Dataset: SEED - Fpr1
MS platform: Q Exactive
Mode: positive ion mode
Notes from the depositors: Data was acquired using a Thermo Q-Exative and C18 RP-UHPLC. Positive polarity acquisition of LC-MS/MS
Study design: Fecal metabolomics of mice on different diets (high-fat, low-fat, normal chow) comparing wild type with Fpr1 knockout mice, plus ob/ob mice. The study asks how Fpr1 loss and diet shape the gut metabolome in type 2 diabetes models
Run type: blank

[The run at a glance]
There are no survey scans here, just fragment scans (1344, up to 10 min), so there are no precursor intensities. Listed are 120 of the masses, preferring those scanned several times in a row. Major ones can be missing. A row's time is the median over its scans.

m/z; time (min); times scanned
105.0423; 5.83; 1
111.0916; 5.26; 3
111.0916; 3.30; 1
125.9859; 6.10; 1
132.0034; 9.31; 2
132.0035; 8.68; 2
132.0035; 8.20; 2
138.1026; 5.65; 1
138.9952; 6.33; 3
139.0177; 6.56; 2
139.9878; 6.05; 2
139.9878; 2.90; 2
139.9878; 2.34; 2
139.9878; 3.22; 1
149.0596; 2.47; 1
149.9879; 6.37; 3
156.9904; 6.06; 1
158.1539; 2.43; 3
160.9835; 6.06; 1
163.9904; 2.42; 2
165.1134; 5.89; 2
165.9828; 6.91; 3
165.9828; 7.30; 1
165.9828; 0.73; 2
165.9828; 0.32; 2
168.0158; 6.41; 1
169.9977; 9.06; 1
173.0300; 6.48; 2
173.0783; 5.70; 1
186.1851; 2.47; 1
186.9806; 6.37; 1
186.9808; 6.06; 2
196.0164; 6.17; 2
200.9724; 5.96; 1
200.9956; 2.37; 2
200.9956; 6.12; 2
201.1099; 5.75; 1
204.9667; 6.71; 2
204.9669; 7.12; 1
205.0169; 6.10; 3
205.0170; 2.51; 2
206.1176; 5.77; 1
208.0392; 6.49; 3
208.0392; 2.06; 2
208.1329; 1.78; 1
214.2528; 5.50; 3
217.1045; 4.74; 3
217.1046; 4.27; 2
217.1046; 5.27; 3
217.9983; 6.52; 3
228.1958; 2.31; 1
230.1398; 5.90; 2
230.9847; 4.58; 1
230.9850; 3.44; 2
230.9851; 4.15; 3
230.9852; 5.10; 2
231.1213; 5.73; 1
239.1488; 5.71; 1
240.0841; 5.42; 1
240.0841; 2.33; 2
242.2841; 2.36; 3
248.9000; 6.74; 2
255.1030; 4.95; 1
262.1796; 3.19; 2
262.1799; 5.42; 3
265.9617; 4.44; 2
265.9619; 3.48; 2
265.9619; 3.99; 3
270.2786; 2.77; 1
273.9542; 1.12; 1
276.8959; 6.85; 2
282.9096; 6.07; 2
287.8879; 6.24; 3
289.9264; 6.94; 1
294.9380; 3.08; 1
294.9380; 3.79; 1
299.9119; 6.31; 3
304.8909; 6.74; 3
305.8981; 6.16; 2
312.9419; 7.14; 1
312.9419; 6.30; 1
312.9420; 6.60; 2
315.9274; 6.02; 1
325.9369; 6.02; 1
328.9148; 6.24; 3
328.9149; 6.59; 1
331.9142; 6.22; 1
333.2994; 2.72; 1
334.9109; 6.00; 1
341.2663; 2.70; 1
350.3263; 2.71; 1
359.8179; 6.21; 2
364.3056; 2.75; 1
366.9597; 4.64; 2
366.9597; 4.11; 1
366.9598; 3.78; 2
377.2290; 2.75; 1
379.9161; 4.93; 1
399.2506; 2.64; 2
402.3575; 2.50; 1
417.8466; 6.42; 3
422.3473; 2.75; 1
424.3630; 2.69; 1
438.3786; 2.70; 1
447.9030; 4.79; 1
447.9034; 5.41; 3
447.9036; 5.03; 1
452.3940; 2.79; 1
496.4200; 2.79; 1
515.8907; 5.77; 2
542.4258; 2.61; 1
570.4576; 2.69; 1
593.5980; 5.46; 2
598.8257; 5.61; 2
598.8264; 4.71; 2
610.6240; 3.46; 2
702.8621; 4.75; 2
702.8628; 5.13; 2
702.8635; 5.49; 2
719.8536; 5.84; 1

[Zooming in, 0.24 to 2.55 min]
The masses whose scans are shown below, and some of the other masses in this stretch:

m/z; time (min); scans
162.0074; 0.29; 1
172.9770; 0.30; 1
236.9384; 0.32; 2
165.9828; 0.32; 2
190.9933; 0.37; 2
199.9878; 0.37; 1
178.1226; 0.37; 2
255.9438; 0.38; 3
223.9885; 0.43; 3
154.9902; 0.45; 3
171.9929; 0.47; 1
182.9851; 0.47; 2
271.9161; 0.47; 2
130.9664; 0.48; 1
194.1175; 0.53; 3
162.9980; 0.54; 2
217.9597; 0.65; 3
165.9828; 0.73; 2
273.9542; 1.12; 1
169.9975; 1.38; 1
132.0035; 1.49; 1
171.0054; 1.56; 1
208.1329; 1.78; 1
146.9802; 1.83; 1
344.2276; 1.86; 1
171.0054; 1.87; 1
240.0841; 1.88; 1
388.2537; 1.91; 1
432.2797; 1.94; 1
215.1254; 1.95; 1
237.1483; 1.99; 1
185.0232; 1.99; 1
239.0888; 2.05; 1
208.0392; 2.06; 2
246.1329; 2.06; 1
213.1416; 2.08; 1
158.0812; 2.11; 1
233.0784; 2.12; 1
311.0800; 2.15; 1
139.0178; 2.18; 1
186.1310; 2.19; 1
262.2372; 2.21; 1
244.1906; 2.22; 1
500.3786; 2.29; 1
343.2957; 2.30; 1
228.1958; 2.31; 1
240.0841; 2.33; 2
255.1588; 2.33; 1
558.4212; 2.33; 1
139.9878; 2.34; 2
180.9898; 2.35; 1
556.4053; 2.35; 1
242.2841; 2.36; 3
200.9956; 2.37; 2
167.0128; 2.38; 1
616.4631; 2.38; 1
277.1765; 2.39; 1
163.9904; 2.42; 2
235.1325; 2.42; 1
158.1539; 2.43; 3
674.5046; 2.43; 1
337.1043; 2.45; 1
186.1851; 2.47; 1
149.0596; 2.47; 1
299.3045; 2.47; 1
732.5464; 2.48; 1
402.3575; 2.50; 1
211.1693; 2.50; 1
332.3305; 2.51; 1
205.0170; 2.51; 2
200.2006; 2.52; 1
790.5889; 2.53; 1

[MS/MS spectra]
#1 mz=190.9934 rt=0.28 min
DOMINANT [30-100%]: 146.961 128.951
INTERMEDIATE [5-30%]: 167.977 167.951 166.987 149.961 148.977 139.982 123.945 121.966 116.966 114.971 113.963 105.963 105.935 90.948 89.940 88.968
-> Reads as inorganic or metal-containing ion.

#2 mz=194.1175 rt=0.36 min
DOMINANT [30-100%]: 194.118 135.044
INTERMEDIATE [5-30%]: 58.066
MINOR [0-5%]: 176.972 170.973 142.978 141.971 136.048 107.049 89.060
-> Tentatively (4-carboxyphenyl)methyl-trimethylazanium, C[N+](C)(C)Cc1ccc(C(=O)O)cc1 (C11H16NO2, [M]+).
Peak formulas, by exact mass:
58.066 C3H8N+
107.049 C7H7O+ loss of C4H9NO
135.044 C8H7O2+ loss of C3H9N
194.118 C11H16NO2+ precursor
Candidates for C11H16NO2 [M]+, with the chance of each:
(4-carboxyphenyl)methyl-trimethylazanium, C[N+](C)(C)Cc1ccc(C(=O)O)cc1 (57%)
(3-carboxyphenyl)methyl-trimethylazanium, C[N+](C)(C)Cc1cccc(C(=O)O)c1 (6%)
not listed (37%)

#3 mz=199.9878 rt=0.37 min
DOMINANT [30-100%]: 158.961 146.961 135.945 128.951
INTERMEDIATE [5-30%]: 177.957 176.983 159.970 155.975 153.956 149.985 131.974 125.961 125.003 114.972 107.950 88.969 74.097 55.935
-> Reads as inorganic or metal-containing ion.

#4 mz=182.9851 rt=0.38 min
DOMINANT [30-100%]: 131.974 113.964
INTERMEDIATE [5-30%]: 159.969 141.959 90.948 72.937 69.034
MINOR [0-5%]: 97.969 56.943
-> Reads as inorganic or metal-containing ion.

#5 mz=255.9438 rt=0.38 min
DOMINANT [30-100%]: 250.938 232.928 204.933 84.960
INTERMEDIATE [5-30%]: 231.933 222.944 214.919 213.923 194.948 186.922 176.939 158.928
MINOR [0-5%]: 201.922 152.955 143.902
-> Reads as inorganic or metal-containing ion.

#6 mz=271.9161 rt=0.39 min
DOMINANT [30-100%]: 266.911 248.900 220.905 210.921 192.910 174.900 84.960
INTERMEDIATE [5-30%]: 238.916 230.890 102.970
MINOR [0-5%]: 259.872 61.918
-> Reads as inorganic or metal-containing ion.

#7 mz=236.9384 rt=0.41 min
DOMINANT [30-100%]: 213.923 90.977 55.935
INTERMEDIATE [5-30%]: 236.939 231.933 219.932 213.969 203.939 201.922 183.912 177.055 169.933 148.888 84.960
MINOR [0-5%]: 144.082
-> Reads as inorganic or metal-containing ion.

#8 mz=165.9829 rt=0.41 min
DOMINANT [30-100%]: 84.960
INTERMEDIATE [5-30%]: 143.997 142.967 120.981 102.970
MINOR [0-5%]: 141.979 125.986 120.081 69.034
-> Reads as inorganic or metal-containing ion.

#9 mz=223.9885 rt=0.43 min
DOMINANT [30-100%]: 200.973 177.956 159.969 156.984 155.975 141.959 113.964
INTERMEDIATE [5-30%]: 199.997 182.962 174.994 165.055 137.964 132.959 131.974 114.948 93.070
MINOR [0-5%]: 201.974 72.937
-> Reads as inorganic or metal-containing ion.

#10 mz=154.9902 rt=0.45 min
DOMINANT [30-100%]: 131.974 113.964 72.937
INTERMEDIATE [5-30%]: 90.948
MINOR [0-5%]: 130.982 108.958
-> Reads as inorganic or metal-containing ion.

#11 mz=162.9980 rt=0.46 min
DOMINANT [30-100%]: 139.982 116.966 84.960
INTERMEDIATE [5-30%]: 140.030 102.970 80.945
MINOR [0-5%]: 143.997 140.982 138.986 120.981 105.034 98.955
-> Reads as inorganic or metal-containing ion. This scan alone may not settle the call.

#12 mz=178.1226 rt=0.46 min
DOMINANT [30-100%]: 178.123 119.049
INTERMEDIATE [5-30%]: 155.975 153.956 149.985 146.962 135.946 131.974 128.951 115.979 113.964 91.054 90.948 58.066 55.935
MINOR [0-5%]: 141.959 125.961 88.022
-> Ion formula C11H16NO+; adduct and structure open.

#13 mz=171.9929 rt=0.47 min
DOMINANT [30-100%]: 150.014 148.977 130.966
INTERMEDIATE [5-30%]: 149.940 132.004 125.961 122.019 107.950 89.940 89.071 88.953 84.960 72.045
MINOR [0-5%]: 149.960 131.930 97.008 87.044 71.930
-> Reads as inorganic or metal-containing ion.

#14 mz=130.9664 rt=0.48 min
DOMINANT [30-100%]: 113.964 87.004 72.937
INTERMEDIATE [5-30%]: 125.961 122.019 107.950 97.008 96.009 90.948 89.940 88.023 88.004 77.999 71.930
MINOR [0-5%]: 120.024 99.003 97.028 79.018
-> Likely iron adduct ion: FeC2H5NO2+.

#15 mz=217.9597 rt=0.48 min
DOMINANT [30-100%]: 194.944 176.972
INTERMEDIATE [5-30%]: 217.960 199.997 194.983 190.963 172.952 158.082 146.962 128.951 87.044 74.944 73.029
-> Reads as inorganic or metal-containing ion.

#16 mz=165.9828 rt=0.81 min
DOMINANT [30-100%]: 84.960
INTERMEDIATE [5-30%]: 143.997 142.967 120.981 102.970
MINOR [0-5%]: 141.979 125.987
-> Reads as inorganic or metal-containing ion.

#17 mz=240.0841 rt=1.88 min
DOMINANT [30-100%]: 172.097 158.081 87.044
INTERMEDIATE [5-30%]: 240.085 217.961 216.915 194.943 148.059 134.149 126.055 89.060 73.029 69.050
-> Ion C9H15NNaO5+, likely [M+Na]+ of C9H15NO5; structure open. Another ion of the same compound would help confirm this.
Peak formulas, by exact mass:
73.029 C3H5O2+
87.044 C4H7O2+
89.060 C4H9O2+
126.055 C6H8NO2+
158.081 C7H12NO3+ loss of C2H3NaO2
172.097 C8H14NO3+ loss of CHNaO2
240.085 C9H15NNaO5+ precursor

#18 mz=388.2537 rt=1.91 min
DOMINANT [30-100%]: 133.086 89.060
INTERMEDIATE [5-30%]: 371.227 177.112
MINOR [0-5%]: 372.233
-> Octaethylene glycol, OCCOCCOCCOCCOCCOCCOCCOCCO or a close isomer (C16H34O9, [M+NH4]+). Likely class: Organooxygen compounds.
Peak formulas, by exact mass:
89.060 C4H9O2+
133.086 C6H13O3+
177.112 C8H17O4+
371.227 C16H35O9+ loss of NH3
Candidates for C16H34O9 [M+NH4]+, with the chance of each:
Octaethylene glycol, OCCOCCOCCOCCOCCOCCOCCOCCO (45%)
not listed (55%)

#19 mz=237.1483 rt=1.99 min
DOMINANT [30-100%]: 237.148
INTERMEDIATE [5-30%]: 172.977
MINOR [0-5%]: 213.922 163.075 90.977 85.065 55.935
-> Tentative composition C14H21O3+.

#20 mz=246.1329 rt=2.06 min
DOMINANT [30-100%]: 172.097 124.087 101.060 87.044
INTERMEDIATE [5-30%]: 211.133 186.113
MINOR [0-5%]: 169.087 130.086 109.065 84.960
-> Ion C11H20NO5+, likely [M+H]+ of C11H19NO5; structure open. Likely class: Carboxylic acids and derivatives.
Peak formulas, by exact mass:
87.044 C4H7O2+
101.060 C5H9O2+
109.065 C7H9O+
130.086 C6H12NO2+
172.097 C8H14NO3+ loss of C3H6O2
186.113 C9H16NO3+ loss of C2H4O2
Candidates for C11H19NO5 [M+H]+, with the chance of each:
CCC(=O)OCCN(CCOC(C)=O)C(C)=O (in silico) (14%)
CCC(=O)N(CCOC(C)=O)CCOC(C)=O (in silico) (5%)
not listed (81%)

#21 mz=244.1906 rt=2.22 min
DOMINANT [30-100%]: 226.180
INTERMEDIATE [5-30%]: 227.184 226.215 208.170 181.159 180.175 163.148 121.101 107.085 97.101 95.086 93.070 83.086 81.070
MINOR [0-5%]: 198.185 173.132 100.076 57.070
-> Ion C13H26NO3+, likely [M+H]+ of C13H25NO3; structure open. Likely class: Fatty Acyls.
Peak formulas, by exact mass:
81.070 C6H9+
83.086 C6H11+
93.070 C7H9+
95.086 C7H11+
97.101 C7H13+
100.076 C5H10NO+
107.085 C8H11+
121.101 C9H13+
163.148 C12H19+
180.175 C12H22N+ loss of CH2O2 + H2O
181.159 C12H21O+ loss of CH5NO2
198.185 C12H24NO+ loss of CH2O2
208.170 C13H22NO+ loss of 2 H2O
226.180 C13H24NO2+ loss of H2O
Candidates for C13H25NO3 [M+H]+, with the chance of each:
13-amino-13-oxotridecanoic acid, NC(=O)CCCCCCCCCCCC(=O)O (in silico) (21%)
not listed (79%)

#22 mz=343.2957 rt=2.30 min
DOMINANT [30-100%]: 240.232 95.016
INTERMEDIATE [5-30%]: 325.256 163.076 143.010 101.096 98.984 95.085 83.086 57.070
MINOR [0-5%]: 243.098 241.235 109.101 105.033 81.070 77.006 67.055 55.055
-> Ion formula C19H39N2O3+; adduct and structure open. Likely class: Carboxylic acids and derivatives.
Peak formulas, by exact mass:
57.070 C4H9+
67.055 C5H7+
81.070 C6H9+
83.086 C6H11+
95.085 C7H11+
101.096 C6H13O+
163.076 C10H11O2+
240.232 C15H30NO+

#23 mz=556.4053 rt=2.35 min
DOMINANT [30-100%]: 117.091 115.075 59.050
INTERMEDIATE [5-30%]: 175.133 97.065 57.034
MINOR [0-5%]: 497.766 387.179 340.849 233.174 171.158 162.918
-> Ion C27H58NO10+, likely [M+NH4]+ of C27H54O10; structure open. Likely class: Organooxygen compounds.
Peak formulas, by exact mass:
57.034 C3H5O+
59.050 C3H7O+
97.065 C6H9O+
115.075 C6H11O2+
117.091 C6H13O2+
175.133 C9H19O3+
Candidates for C27H54O10 [M+NH4]+, with the chance of each:
CC(O)COC(C)COC(C)COC(C)COC(C)COC(C)COC(C)COC(C)COCC1CO1 (in silico) (11%)
CC(CO)OCC(C)OCC(C)OCC(C)OCC(C)OCC(C)OCC(C)OCC(C)OCC1CO1 (in silico) (3%)
not listed (86%)

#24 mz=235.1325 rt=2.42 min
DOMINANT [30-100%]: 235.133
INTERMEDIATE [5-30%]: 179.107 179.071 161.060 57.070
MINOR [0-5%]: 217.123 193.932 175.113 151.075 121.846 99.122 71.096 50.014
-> Ion formula C14H19O3+; adduct and structure open.
Peak formulas, by exact mass:
57.070 C4H9+
151.075 C9H11O2+ loss of C5H8O
161.060 C10H9O2+ loss of C4H10O
179.071 C10H11O3+ loss of C4H8
179.107 C11H15O2+ loss of C3H4O
217.123 C14H17O2+ loss of H2O
235.133 C14H19O3+ precursor

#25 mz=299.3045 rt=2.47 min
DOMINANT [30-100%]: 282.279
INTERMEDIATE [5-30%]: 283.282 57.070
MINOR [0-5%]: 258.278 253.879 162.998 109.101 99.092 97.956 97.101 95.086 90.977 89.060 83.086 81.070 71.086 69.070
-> Ion C18H39N2O+, likely [M+H]+ of C18H38N2O; structure open.
Peak formulas, by exact mass:
57.070 C4H9+
282.279 C18H36NO+ loss of NH3

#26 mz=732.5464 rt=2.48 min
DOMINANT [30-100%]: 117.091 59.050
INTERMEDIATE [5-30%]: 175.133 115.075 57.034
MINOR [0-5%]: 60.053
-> Best structure, with high confidence: PPG (12), CC(O)COC(C)COC(C)COC(C)COC(C)COC(C)COC(C)COC(C)COC(C)COC(C)COC(C)COC(C)CO (C36H74O13, [M+NH4]+). Likely class: Organooxygen compounds.
Peak formulas, by exact mass:
57.034 C3H5O+
59.050 C3H7O+
115.075 C6H11O2+
117.091 C6H13O2+
175.133 C9H19O3+
Candidates for C36H74O13 [M+NH4]+, with the chance of each:
PPG (12), CC(O)COC(C)COC(C)COC(C)COC(C)COC(C)COC(C)COC(C)COC(C)COC(C)COC(C)COC(C)CO (95%)
not listed (5%)

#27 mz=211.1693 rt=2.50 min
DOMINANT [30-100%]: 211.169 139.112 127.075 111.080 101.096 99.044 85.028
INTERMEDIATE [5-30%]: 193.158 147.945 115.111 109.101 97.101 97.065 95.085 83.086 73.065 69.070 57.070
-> Ion formula C13H23O2+; adduct and structure open.
Peak formulas, by exact mass:
57.070 C4H9+
69.070 C5H9+
73.065 C4H9O+
83.086 C6H11+
85.028 C4H5O2+
95.085 C7H11+
97.065 C6H9O+
97.101 C7H13+
99.044 C5H7O2+
101.096 C6H13O+
109.101 C8H13+
111.080 C7H11O+
115.111 C7H15O+ loss of C6H8O
127.075 C7H11O2+ loss of C6H12
139.112 C9H15O+ loss of C4H8O
193.158 C13H21O+ loss of H2O
211.169 C13H23O2+ precursor

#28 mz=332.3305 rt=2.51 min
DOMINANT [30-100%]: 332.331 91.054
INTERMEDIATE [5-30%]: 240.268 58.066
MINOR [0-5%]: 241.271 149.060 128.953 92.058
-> Ion formula C23H42N+; adduct and structure open. Likely class: Benzene and substituted derivatives.
Peak formulas, by exact mass:
58.066 C3H8N+
91.054 C7H7+
240.268 C16H34N+ loss of C7H8
332.331 C23H42N+ precursor

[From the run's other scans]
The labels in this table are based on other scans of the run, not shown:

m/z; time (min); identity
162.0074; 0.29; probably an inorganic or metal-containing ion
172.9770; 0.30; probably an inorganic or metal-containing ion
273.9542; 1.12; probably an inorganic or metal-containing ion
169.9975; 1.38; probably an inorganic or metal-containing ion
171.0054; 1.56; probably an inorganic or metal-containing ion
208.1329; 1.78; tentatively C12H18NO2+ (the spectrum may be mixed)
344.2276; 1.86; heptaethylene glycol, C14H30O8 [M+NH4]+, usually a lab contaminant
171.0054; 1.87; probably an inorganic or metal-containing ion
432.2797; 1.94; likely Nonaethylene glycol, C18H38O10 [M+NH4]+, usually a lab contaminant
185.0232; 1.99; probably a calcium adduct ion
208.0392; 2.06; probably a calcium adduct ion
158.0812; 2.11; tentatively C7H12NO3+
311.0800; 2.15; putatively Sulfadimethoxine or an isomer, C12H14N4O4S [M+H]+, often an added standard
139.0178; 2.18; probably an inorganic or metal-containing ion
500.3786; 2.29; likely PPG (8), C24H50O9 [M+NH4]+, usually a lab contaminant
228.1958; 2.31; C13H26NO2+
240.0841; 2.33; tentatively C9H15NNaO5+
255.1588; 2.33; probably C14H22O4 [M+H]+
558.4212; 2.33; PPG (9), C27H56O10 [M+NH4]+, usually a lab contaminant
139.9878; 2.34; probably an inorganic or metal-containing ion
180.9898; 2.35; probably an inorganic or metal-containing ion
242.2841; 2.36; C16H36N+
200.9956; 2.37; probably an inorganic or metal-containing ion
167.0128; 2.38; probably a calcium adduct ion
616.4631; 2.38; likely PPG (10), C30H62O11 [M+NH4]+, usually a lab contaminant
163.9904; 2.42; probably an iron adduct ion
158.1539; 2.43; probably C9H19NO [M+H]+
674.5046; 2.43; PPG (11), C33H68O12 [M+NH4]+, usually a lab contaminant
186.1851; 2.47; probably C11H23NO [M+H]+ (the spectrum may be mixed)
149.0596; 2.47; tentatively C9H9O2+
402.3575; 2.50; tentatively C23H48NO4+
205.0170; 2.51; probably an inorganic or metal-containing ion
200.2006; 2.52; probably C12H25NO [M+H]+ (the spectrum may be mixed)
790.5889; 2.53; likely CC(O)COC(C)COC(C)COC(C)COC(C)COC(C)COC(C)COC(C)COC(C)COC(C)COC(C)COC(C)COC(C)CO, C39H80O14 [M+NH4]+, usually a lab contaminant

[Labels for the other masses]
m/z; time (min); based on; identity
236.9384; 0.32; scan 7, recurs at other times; probably an inorganic or metal-containing ion (perhaps background, or a peak's tail)
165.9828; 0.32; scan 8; probably an inorganic or metal-containing ion
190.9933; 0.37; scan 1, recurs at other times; probably an inorganic or metal-containing ion (perhaps background, or a peak's tail)
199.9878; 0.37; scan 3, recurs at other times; probably an inorganic or metal-containing ion (perhaps background, or a peak's tail)
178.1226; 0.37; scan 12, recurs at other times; probably C11H16NO+ (perhaps background, or a peak's tail)
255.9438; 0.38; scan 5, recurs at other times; probably an inorganic or metal-containing ion (perhaps background, or a peak's tail)
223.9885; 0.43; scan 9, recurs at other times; probably an inorganic or metal-containing ion (perhaps background, or a peak's tail)
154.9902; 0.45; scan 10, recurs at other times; probably an inorganic or metal-containing ion (perhaps background, or a peak's tail)
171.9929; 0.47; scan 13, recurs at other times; probably an inorganic or metal-containing ion (perhaps background, or a peak's tail)
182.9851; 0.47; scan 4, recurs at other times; probably an inorganic or metal-containing ion (perhaps background, or a peak's tail)
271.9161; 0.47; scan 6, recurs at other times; probably an inorganic or metal-containing ion (perhaps background, or a peak's tail)
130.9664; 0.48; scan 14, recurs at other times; probably an iron adduct ion (perhaps background, or a peak's tail)
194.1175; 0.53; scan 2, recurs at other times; tentatively (4-carboxyphenyl)methyl-trimethylazanium, C11H16NO2 [M]+, usually a lab contaminant (perhaps background, or a peak's tail)
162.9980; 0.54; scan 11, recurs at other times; probably an inorganic or metal-containing ion (perhaps background, or a peak's tail)
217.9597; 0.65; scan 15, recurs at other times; probably an inorganic or metal-containing ion (perhaps background, or a peak's tail)
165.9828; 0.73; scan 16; probably an inorganic or metal-containing ion
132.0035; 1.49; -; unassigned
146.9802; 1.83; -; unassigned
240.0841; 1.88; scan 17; probably C9H15NO5 [M+Na]+
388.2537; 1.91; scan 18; Octaethylene glycol or an isomer, C16H34O9 [M+NH4]+, usually a lab contaminant
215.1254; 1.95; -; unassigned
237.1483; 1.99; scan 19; tentatively C14H21O3+
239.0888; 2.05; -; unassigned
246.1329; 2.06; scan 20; probably C11H19NO5 [M+H]+
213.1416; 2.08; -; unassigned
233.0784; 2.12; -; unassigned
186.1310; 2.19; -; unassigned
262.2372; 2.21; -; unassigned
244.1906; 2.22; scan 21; probably C13H25NO3 [M+H]+
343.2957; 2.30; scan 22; C19H39N2O3+
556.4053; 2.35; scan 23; probably C27H54O10 [M+NH4]+
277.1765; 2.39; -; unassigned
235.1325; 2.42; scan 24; C14H19O3+
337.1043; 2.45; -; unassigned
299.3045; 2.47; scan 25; probably C18H38N2O [M+H]+
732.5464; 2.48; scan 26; PPG (12), C36H74O13 [M+NH4]+, usually a lab contaminant
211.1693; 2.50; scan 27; C13H23O2+
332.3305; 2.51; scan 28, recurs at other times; C23H42N+ (perhaps background, or a peak's tail)